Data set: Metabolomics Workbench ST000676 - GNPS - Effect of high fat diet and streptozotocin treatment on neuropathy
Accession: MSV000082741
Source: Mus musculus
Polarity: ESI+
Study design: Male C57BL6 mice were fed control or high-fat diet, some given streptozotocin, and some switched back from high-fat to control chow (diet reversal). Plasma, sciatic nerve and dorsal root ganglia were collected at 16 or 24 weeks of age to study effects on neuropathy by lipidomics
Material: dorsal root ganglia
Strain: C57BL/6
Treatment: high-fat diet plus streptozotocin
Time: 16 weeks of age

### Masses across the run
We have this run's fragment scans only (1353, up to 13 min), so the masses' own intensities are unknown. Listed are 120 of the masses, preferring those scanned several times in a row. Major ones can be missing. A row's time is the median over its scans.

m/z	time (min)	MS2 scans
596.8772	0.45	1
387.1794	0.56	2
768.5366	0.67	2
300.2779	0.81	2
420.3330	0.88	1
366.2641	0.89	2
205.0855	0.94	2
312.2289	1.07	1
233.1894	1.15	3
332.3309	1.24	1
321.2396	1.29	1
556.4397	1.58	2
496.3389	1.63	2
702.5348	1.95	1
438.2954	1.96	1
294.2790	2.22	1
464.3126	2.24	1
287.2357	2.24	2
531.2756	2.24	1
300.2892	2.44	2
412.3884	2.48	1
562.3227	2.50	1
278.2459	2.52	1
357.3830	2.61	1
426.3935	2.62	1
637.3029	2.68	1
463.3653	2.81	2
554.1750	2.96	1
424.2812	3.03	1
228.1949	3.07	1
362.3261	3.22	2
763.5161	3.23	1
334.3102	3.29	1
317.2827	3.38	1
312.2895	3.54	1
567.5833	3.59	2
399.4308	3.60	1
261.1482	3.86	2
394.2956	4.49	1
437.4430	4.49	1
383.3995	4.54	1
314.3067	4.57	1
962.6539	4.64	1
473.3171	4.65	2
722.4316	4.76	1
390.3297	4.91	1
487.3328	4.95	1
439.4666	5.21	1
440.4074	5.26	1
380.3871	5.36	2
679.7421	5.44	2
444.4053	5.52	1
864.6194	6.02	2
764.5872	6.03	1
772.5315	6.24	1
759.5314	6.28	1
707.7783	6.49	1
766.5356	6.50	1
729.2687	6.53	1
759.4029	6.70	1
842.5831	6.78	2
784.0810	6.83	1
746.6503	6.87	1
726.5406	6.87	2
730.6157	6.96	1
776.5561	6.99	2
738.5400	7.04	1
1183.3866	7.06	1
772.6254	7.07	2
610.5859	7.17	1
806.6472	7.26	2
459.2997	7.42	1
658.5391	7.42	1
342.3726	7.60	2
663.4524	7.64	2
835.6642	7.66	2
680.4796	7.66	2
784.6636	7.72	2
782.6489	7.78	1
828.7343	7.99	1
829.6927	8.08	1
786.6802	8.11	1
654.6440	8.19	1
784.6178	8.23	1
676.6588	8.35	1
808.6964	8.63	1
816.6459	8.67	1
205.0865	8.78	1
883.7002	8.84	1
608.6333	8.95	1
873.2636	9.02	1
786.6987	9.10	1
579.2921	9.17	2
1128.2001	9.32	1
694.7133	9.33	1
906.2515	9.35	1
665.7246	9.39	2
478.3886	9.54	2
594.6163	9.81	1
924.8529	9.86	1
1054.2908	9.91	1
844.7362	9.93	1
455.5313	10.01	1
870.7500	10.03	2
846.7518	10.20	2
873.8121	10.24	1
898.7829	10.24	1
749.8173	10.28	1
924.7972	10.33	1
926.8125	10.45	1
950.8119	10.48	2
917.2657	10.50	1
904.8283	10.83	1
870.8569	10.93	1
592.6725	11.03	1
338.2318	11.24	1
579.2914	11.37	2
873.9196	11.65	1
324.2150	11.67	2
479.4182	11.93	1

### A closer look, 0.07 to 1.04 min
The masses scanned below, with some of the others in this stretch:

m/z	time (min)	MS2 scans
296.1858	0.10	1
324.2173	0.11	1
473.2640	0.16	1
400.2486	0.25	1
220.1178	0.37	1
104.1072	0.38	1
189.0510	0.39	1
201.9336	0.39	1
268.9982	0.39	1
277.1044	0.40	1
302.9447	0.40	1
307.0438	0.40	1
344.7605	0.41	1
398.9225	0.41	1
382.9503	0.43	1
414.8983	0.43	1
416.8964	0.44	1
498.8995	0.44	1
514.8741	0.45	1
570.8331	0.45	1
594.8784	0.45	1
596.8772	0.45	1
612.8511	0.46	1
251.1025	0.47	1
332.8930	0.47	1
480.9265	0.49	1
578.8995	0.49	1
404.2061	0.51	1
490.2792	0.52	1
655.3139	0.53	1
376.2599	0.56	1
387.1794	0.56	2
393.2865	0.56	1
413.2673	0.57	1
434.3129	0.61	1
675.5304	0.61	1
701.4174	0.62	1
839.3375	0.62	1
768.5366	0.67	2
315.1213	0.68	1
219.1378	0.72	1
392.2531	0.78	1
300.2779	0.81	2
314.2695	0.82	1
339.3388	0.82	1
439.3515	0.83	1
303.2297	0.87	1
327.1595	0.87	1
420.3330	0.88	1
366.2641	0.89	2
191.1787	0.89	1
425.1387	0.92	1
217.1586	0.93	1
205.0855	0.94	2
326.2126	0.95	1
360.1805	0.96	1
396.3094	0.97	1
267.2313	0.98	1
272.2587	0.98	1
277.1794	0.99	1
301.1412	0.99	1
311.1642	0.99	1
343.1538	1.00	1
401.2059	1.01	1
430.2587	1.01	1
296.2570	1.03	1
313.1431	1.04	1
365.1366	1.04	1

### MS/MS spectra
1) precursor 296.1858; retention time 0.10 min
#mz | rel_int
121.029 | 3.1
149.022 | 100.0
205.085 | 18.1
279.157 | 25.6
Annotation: [M+NH4]+ of C16H22O4; probably Dibutyl phthalate, CCCCOC(=O)c1ccccc1C(=O)OCCCC or a near isomer. (p = 0.90). Likely class: Benzene and substituted derivatives.
Peak assignments: 149.022 C8H5O3+ | 279.157 C16H23O4+ loss of NH3
Ranked candidates for C16H22O4 [M+NH4]+: Dibutyl phthalate, CCCCOC(=O)c1ccccc1C(=O)OCCCC: 0.45 | Diisobutyl phthalate, CC(C)COC(=O)c1ccccc1C(=O)OCC(C)C: 0.03 | something else: 0.52

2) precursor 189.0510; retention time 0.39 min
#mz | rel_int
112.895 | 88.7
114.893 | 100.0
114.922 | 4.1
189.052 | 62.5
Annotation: Best ion formula, uncertain: C7H13N2S2+. Some main peaks are unassigned, so the spectrum may be mixed.

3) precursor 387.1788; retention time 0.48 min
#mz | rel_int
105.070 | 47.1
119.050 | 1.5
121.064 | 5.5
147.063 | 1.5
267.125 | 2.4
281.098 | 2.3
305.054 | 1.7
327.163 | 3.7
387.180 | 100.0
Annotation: C22H27O6+; most likely C22H26O6 as [M+H]+. No structure assigned. (p = 0.88).
Peak assignments: 105.070 C8H9+ | 121.064 C8H9O+ | 387.180 precursor
Ranked candidates for C22H26O6 [M+H]+: Cc1ccc(C2OC3COC(c4ccc(C)cc4)OC3C(C(O)CO)O2)cc1: 0.51 | Cc1ccc(C2OCC(C3OC(c4ccc(C)cc4)OC3C(O)CO)O2)cc1: 0.05 | Cc1ccc(C2OCC(C(O)C(O)C3COC(c4ccc(C)cc4)O3)O2)cc1: 0.04 | something else: 0.40

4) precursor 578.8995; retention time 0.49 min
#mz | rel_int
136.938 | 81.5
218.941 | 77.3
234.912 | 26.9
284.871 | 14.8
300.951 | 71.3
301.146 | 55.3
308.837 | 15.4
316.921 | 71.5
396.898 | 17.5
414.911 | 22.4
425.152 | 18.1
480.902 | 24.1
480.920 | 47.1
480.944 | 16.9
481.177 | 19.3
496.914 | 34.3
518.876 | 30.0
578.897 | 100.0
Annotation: Reads as inorganic or metal-containing ion. This scan alone may not settle the call. (p = 0.76)

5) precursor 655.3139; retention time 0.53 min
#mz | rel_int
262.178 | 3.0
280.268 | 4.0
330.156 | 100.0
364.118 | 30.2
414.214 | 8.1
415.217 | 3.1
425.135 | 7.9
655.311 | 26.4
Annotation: Tentative formulas, best first: C40H44N2NaO5+ 0.28. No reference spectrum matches.

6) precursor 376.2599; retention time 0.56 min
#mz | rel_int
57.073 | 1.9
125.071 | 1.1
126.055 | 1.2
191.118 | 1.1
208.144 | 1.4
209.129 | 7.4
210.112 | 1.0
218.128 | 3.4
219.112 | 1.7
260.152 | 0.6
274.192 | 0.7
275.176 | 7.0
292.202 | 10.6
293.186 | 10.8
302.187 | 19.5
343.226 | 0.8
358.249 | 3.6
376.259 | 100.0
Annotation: Tentatively CC(C)(C)C(=O)Nc1cc(NC(=O)C(C)(C)C)cc(NC(=O)C(C)(C)C)c1 (C21H33N3O3, [M+H]+). (p = 0.70). Likely class: Benzene and substituted derivatives.
Peak assignments: 125.071 C6H9N2O+ | 126.055 C6H8NO2+ | 191.118 C11H15N2O+ loss of C10H19NO2 | 208.144 C11H18N3O+ loss of C10H16O2 | 209.129 C11H17N2O2+ loss of C10H17NO | 210.112 C11H16NO3+ loss of C10H18N2 | 218.128 C12H16N3O+ loss of C9H18O2 | 219.112 C12H15N2O2+ loss of C9H19NO | 275.176 C16H23N2O2+ loss of C5H11NO | 292.202 C16H26N3O2+ loss of C5H8O | 293.186 C16H25N2O3+ loss of C5H9N | 302.187 C17H24N3O2+ loss of C4H10O | 358.249 C21H32N3O2+ loss of H2O | 376.259 precursor
Ranked candidates for C21H33N3O3 [M+H]+: CC(C)(C)C(=O)Nc1cc(NC(=O)C(C)(C)C)cc(NC(=O)C(C)(C)C)c1: 0.70 | something else: 0.30

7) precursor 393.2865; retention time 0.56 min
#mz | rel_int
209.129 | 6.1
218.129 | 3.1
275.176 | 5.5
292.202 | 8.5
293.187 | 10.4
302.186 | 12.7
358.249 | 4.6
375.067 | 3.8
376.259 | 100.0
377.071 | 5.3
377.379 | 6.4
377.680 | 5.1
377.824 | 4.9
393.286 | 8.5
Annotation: Appears at about the same time as scan 6, and the two masses fit one molecule, C21H33N3O3, as [M+H]+ there and [M+NH4]+ here. Tentatively CC(C)(C)C(=O)Nc1cc(NC(=O)C(C)(C)C)cc(NC(=O)C(C)(C)C)c1 (C21H33N3O3, [M+NH4]+). (p = 0.63). Likely class: Benzene and substituted derivatives.
Peak assignments: 209.129 C11H17N2O2+ loss of C10H20N2O | 275.176 C16H23N2O2+ loss of C5H14N2O | 292.202 C16H26N3O2+ loss of C5H11NO | 293.187 C16H25N2O3+ loss of C5H12N2 | 302.186 C19H26O3+• | 358.249 C21H32N3O2+ loss of H2O + NH3 | 376.259 C21H34N3O3+ loss of NH3 | 393.286 precursor
Ranked candidates for C21H33N3O3 [M+NH4]+: CC(C)(C)C(=O)Nc1cc(NC(=O)C(C)(C)C)cc(NC(=O)C(C)(C)C)c1: 0.63 | N-[3,5-bis(2-methylbutanoylamino)phenyl]-2-methylbutanamide, CCC(C)C(=O)Nc1cc(NC(=O)C(C)CC)cc(NC(=O)C(C)CC)c1: 0.05 | something else: 0.32

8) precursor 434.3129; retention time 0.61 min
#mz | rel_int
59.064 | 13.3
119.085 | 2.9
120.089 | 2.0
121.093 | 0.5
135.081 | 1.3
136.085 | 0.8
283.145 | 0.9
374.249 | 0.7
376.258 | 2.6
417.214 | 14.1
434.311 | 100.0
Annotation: Best ion formula, uncertain: C23H40N5O3+. This ion alone may not settle the call.

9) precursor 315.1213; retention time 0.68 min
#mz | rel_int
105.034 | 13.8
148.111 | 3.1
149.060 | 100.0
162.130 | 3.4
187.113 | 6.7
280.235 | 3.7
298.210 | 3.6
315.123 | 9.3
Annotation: Tentatively Diethylene glycol dibenzoate, O=C(OCCOCCOC(=O)c1ccccc1)c1ccccc1 (C18H18O5, [M+H]+). This scan alone may not settle the call. (p = 0.53).
Peak assignments: 105.034 C7H5O+ | 149.060 C9H9O2+ loss of C9H10O3 | 315.123 precursor
Ranked candidates for C18H18O5 [M+H]+: Diethylene glycol dibenzoate, O=C(OCCOCCOC(=O)c1ccccc1)c1ccccc1: 0.53 | something else: 0.47

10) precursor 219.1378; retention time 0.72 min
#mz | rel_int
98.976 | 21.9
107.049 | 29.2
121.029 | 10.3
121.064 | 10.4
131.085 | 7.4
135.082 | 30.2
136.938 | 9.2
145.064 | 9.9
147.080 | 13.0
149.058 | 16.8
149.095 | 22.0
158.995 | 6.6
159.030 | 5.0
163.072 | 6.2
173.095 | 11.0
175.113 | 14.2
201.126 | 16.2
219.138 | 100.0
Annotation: C14H19O2+; most likely C14H18O2 as [M+H]+. No structure assigned. (p = 0.88).
Peak assignments: 107.049 C7H7O+ loss of C7H12O | 121.029 C7H5O2+ loss of C7H14 | 121.064 C8H9O+ loss of C6H10O | 131.085 C10H11+ loss of C4H8O2 | 145.064 C10H9O+ loss of C4H10O | 147.080 C10H11O+ loss of C4H8O | 149.095 C10H13O+ loss of C4H6O | 173.095 C12H13O+ loss of C2H6O | 175.113 C12H15O+ loss of C2H4O | 201.126 C14H17O+ loss of H2O | 219.138 precursor

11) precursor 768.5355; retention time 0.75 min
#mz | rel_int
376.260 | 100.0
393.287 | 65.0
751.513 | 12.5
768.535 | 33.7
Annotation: Tentatively CC(C)(C)C(=O)Nc1cc(NC(=O)C(C)(C)C)cc(NC(=O)C(C)(C)C)c1 (C21H33N3O3, [2M+NH4]+). This ion alone may not settle the call. (p = 0.56).
Peak assignments: 751.513 C42H67N6O6+ loss of NH3 | 768.535 precursor

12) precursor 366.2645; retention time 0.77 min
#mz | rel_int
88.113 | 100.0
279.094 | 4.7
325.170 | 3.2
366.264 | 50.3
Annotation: Best ion formula, uncertain: C21H36NO4+. This scan alone may not settle the call. (p = 0.77).
Peak assignments: 88.113 C5H14N+ | 366.264 precursor

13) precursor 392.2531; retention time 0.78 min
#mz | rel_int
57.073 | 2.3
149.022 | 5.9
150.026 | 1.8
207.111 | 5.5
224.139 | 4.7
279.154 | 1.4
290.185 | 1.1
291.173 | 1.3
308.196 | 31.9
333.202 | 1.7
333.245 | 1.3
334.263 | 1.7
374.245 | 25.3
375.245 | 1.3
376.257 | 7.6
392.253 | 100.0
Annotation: C21H34N3O4+; most likely C21H33N3O4 as [M+H]+. No structure assigned. (p = 0.81).
Peak assignments: 149.022 C8H5O3+ | 224.139 C11H18N3O2+ loss of C10H16O2 | 308.196 C16H26N3O3+ loss of C5H8O | 374.245 C21H32N3O3+ loss of H2O | 392.253 precursor
Ranked candidates for C21H33N3O4 [M+H]+: CC(C)(C)C(=O)Nc1cc(NC(=O)C(C)(C)C)c(O)c(NC(=O)C(C)(C)C)c1 (in silico): 0.20 | something else: 0.80

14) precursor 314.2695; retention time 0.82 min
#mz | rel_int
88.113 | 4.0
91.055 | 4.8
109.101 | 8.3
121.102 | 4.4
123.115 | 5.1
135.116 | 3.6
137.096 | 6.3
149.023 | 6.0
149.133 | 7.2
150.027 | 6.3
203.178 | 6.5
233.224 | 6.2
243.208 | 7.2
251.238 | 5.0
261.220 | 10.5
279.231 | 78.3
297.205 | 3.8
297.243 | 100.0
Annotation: C18H36NO3+; most likely C18H32O3 as [M+NH4]+. No structure assigned. (p = 0.87).
Peak assignments: 91.055 C7H7+ | 109.101 C8H13+ | 121.102 C9H13+ | 137.096 C9H13O+ | 149.133 C11H17+ | 203.178 C15H23+ | 251.238 C17H31O+ loss of CH5NO2 | 261.220 C18H29O+ loss of 2 H2O + NH3 | 279.231 C18H31O2+ loss of H2O + NH3 | 297.243 C18H33O3+ loss of NH3

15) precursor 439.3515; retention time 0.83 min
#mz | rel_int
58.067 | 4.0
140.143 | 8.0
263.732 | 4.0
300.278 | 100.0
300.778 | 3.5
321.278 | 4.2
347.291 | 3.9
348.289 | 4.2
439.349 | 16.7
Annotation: Tentative formulas, best first: C25H47N2O4+ 0.81. The first would be C25H46N2O4 as [M+H]+. If C25H47N2O4+: fragment formulas: 348.289 C22H38NO2+, 321.278 C21H37O2+, 140.143 C9H18N+. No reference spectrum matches.

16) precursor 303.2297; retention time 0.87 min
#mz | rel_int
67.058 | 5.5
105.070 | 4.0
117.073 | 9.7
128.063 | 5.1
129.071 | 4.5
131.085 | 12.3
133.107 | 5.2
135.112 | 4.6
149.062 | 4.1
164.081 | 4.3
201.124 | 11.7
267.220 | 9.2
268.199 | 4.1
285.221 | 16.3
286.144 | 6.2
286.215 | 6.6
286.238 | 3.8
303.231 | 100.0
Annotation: Ion formula C20H31O2+; adduct and structure open.

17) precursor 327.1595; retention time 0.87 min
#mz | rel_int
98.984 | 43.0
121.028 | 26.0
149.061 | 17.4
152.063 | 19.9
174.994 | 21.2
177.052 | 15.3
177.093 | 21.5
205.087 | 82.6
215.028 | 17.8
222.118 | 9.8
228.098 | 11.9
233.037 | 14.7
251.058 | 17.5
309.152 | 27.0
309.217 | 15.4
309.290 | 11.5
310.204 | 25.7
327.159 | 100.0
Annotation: Ion formula C20H23O4+; adduct and structure open. This scan alone may not settle the call.

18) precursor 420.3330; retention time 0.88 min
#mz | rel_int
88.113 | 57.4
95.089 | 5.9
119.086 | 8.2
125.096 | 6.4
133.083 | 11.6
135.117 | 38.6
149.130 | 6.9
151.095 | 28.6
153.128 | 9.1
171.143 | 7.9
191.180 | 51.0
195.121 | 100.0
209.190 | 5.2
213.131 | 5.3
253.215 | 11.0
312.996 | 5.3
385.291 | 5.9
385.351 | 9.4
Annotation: C22H46NO6+; most likely C22H42O6 as [M+NH4]+. No structure assigned. (p = 0.81).
Peak assignments: 119.086 C9H11+ | 125.096 C8H13O+ | 135.117 C10H15+ | 151.095 C6H15O4+ | 153.128 C10H17O+ | 191.180 C14H23+ | 195.121 C8H19O5+ | 209.190 C14H25O+

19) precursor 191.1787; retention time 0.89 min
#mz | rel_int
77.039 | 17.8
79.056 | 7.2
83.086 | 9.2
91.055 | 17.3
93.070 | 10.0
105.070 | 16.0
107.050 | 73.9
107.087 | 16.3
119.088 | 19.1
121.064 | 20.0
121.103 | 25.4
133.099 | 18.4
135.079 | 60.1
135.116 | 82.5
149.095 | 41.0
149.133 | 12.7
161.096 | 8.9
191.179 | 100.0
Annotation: Ion formula C14H23+; adduct and structure open. This scan alone may not settle the call.

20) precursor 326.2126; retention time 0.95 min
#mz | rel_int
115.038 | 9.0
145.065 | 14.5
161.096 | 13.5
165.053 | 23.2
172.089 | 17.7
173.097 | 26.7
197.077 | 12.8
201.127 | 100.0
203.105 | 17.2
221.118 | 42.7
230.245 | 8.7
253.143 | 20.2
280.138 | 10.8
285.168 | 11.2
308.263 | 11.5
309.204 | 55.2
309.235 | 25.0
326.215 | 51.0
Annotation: Formula: undetermined. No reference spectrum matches.

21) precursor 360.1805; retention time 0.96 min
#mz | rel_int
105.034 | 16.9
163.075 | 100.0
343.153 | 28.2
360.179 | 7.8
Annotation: Tentatively Di(propylene glycol) dibenzoate, CC(COCC(C)OC(=O)c1ccccc1)OC(=O)c1ccccc1 or a related isomer (C20H22O5, [M+NH4]+). (p = 0.58).
Peak assignments: 105.034 C7H5O+ | 163.075 C10H11O2+ loss of C10H15NO3 | 343.153 C20H23O5+ loss of NH3 | 360.179 precursor
Ranked candidates for C20H22O5 [M+NH4]+: Di(propylene glycol) dibenzoate, CC(COCC(C)OC(=O)c1ccccc1)OC(=O)c1ccccc1: 0.40 | 3-(3-benzoyloxypropoxy)propyl benzoate, O=C(OCCCOCCCOC(=O)c1ccccc1)c1ccccc1: 0.08 | 2-(2-benzoyloxypropoxy)propyl benzoate, CC(COC(=O)c1ccccc1)OCC(C)OC(=O)c1ccccc1: 0.04 | 2-(1-benzoyloxypropan-2-yloxy)propyl benzoate, CC(COC(=O)c1ccccc1)OC(C)COC(=O)c1ccccc1: 0.03 | something else: 0.45

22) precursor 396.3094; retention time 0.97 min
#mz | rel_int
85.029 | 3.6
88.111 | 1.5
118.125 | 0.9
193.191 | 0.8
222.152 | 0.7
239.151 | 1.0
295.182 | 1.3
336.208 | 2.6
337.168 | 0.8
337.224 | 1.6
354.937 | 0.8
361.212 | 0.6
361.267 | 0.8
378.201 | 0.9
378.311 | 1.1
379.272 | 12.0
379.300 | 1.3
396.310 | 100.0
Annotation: Best ion formula, uncertain: C23H42NO4+.

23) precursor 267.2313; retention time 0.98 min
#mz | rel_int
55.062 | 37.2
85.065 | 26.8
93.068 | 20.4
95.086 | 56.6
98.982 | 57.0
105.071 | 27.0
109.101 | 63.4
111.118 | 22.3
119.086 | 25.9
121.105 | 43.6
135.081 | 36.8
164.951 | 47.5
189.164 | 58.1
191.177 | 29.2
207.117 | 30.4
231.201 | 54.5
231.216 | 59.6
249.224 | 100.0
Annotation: By mass alone: 111.118 C8H15+, 109.101 C8H13+, 95.086 C7H11+. Formula: undetermined. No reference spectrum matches.

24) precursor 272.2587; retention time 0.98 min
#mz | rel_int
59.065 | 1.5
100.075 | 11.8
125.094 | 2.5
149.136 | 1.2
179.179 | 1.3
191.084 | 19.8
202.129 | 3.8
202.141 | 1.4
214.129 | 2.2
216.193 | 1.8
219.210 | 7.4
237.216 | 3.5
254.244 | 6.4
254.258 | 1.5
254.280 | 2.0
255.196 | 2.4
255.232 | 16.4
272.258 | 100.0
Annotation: C16H34NO2+; most likely C16H33NO2 as [M+H]+. No structure assigned.

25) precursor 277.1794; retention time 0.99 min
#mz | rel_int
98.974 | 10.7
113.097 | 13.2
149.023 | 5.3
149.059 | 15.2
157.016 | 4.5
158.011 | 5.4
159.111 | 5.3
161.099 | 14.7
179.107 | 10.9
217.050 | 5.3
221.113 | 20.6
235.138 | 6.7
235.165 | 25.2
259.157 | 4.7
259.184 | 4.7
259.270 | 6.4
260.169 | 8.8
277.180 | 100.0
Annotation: Best ion formula, uncertain: C17H25O3+.

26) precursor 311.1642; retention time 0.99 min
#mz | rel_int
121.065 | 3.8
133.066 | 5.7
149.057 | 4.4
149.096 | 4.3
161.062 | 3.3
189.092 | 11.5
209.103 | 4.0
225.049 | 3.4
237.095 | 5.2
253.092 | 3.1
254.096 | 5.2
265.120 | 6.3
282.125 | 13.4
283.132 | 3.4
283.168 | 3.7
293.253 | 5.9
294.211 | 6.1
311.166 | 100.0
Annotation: Best ion formula, uncertain: C20H23O3+. This scan alone may not settle the call.

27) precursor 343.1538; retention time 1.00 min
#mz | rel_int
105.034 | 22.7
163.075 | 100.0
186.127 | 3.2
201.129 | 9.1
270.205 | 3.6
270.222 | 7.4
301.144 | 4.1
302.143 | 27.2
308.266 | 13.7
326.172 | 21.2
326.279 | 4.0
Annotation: Appears at about the same time as scan 21, and together they fit one molecule, C20H22O5, as [M+NH4]+ there and [M+H]+ here. [M+H]+ of C20H22O5; probably Di(propylene glycol) dibenzoate, CC(COCC(C)OC(=O)c1ccccc1)OC(=O)c1ccccc1 or a near isomer. This scan alone may not settle the call. (p = 0.71).
Peak assignments: 105.034 C7H5O+ | 163.075 C10H11O2+ loss of C10H12O3 | 201.129 C14H17O+ loss of C6H6O4 | 301.144 C18H21O4+ loss of C2H2O
Ranked candidates for C20H22O5 [M+H]+: Di(propylene glycol) dibenzoate, CC(COCC(C)OC(=O)c1ccccc1)OC(=O)c1ccccc1: 0.42 | 2-(2-benzoyloxypropoxy)propyl benzoate, CC(COC(=O)c1ccccc1)OCC(C)OC(=O)c1ccccc1: 0.06 | 3-(3-benzoyloxypropoxy)propyl benzoate, O=C(OCCCOCCCOC(=O)c1ccccc1)c1ccccc1: 0.05 | something else: 0.47

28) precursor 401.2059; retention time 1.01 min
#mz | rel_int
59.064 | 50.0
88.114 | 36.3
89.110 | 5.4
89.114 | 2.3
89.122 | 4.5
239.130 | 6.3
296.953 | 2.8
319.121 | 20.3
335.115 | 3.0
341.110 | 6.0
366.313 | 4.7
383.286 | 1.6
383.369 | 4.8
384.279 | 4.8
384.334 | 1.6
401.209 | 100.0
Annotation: Best ion formula, uncertain: C22H29N2O5+. This ion alone may not settle the call.

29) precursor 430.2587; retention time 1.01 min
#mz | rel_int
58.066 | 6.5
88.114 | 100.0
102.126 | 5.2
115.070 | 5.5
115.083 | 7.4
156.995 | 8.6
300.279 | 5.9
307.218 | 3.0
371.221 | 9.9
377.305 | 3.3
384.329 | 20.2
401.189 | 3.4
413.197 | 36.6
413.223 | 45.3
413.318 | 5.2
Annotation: By mass alone: 102.126 C6H16N+, 58.066 C3H8N+. Formula: undetermined. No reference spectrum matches.

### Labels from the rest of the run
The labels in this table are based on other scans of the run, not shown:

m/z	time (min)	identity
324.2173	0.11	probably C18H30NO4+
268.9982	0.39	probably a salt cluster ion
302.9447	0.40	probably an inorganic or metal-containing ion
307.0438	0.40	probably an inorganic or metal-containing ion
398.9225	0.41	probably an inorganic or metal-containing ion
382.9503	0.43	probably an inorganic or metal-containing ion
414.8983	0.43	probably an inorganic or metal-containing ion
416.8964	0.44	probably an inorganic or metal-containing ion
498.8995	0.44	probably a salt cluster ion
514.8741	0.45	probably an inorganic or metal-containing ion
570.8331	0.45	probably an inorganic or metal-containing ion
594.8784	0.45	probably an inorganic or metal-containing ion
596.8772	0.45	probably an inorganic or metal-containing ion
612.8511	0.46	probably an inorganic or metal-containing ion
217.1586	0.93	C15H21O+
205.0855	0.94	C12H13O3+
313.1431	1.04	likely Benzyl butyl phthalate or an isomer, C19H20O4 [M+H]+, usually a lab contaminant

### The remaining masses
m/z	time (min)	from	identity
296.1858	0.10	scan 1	likely Dibutyl phthalate or an isomer, C16H22O4 [M+NH4]+, usually a lab contaminant
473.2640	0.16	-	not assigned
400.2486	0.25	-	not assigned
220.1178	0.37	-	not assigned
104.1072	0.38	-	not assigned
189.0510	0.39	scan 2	tentatively C7H13N2S2+ (the spectrum may be mixed)
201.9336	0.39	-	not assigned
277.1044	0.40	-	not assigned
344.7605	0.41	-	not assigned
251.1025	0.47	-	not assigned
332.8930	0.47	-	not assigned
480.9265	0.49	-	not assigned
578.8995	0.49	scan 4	probably an inorganic or metal-containing ion
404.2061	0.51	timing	probably [M+NH4]+ of the molecule that gives 387.1794 (C22H26O6)
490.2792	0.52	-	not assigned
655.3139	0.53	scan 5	not assigned
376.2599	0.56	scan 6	tentatively CC(C)(C)C(=O)Nc1cc(NC(=O)C(C)(C)C)cc(NC(=O)C(C)(C)C)c1, C21H33N3O3 [M+H]+, usually a lab contaminant
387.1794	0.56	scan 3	probably C22H26O6 [M+H]+
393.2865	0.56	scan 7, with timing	probably [M+NH4]+ of the molecule that gives 376.2599 (C21H33N3O3), usually a lab contaminant
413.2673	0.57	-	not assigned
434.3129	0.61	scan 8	tentatively C23H40N5O3+
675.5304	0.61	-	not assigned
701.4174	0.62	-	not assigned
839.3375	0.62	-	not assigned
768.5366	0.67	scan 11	tentatively CC(C)(C)C(=O)Nc1cc(NC(=O)C(C)(C)C)cc(NC(=O)C(C)(C)C)c1, C21H33N3O3 [2M+NH4]+, usually a lab contaminant
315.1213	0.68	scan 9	tentatively Diethylene glycol dibenzoate, C18H18O5 [M+H]+, usually a lab contaminant
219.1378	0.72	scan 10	probably C14H18O2 [M+H]+
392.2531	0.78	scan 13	probably C21H33N3O4 [M+H]+
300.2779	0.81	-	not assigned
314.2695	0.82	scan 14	probably C18H32O3 [M+NH4]+
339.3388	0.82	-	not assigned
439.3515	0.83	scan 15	not assigned
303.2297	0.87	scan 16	probably C20H31O2+
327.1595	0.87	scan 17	probably C20H23O4+
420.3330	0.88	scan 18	probably C22H42O6 [M+NH4]+
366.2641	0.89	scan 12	tentatively C21H36NO4+
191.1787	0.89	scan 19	probably C14H23+
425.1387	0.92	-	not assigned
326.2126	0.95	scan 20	not assigned
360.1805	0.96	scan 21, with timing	probably [M+NH4]+ of the molecule that gives 343.1538 (likely Di(propylene glycol) dibenzoate or an isomer), usually a lab contaminant
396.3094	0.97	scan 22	tentatively C23H42NO4+
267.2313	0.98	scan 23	not assigned
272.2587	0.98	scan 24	probably C16H33NO2 [M+H]+
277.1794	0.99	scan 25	tentatively C17H25O3+
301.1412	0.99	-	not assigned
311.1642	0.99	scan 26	tentatively C20H23O3+
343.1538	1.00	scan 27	likely Di(propylene glycol) dibenzoate or an isomer, C20H22O5 [M+H]+, usually a lab contaminant
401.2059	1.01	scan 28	tentatively C22H29N2O5+
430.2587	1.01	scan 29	not assigned
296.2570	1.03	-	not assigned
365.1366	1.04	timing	probably [M+Na]+ of the molecule that gives 343.1538 (likely Di(propylene glycol) dibenzoate or an isomer), usually a lab contaminant

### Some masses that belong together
- At 0.56 min, 2 masses probably come from one molecule, tentatively CC(C)(C)C(=O)Nc1cc(NC(=O)C(C)(C)C)cc(NC(=O)C(C)(C)C)c1 (C21H33N3O3), usually a lab contaminant: 376.2599 [M+H]+ and 393.2865 [M+NH4]+.
- At 0.56 min, 2 masses probably come from one molecule, C22H26O6: 387.1794 [M+H]+ and 404.2061 [M+NH4]+.
- At 1.00 min, 3 masses probably come from one molecule, likely Di(propylene glycol) dibenzoate or an isomer (C20H22O5), usually a lab contaminant: 343.1538 [M+H]+, 365.1366 [M+Na]+ and 360.1805 [M+NH4]+.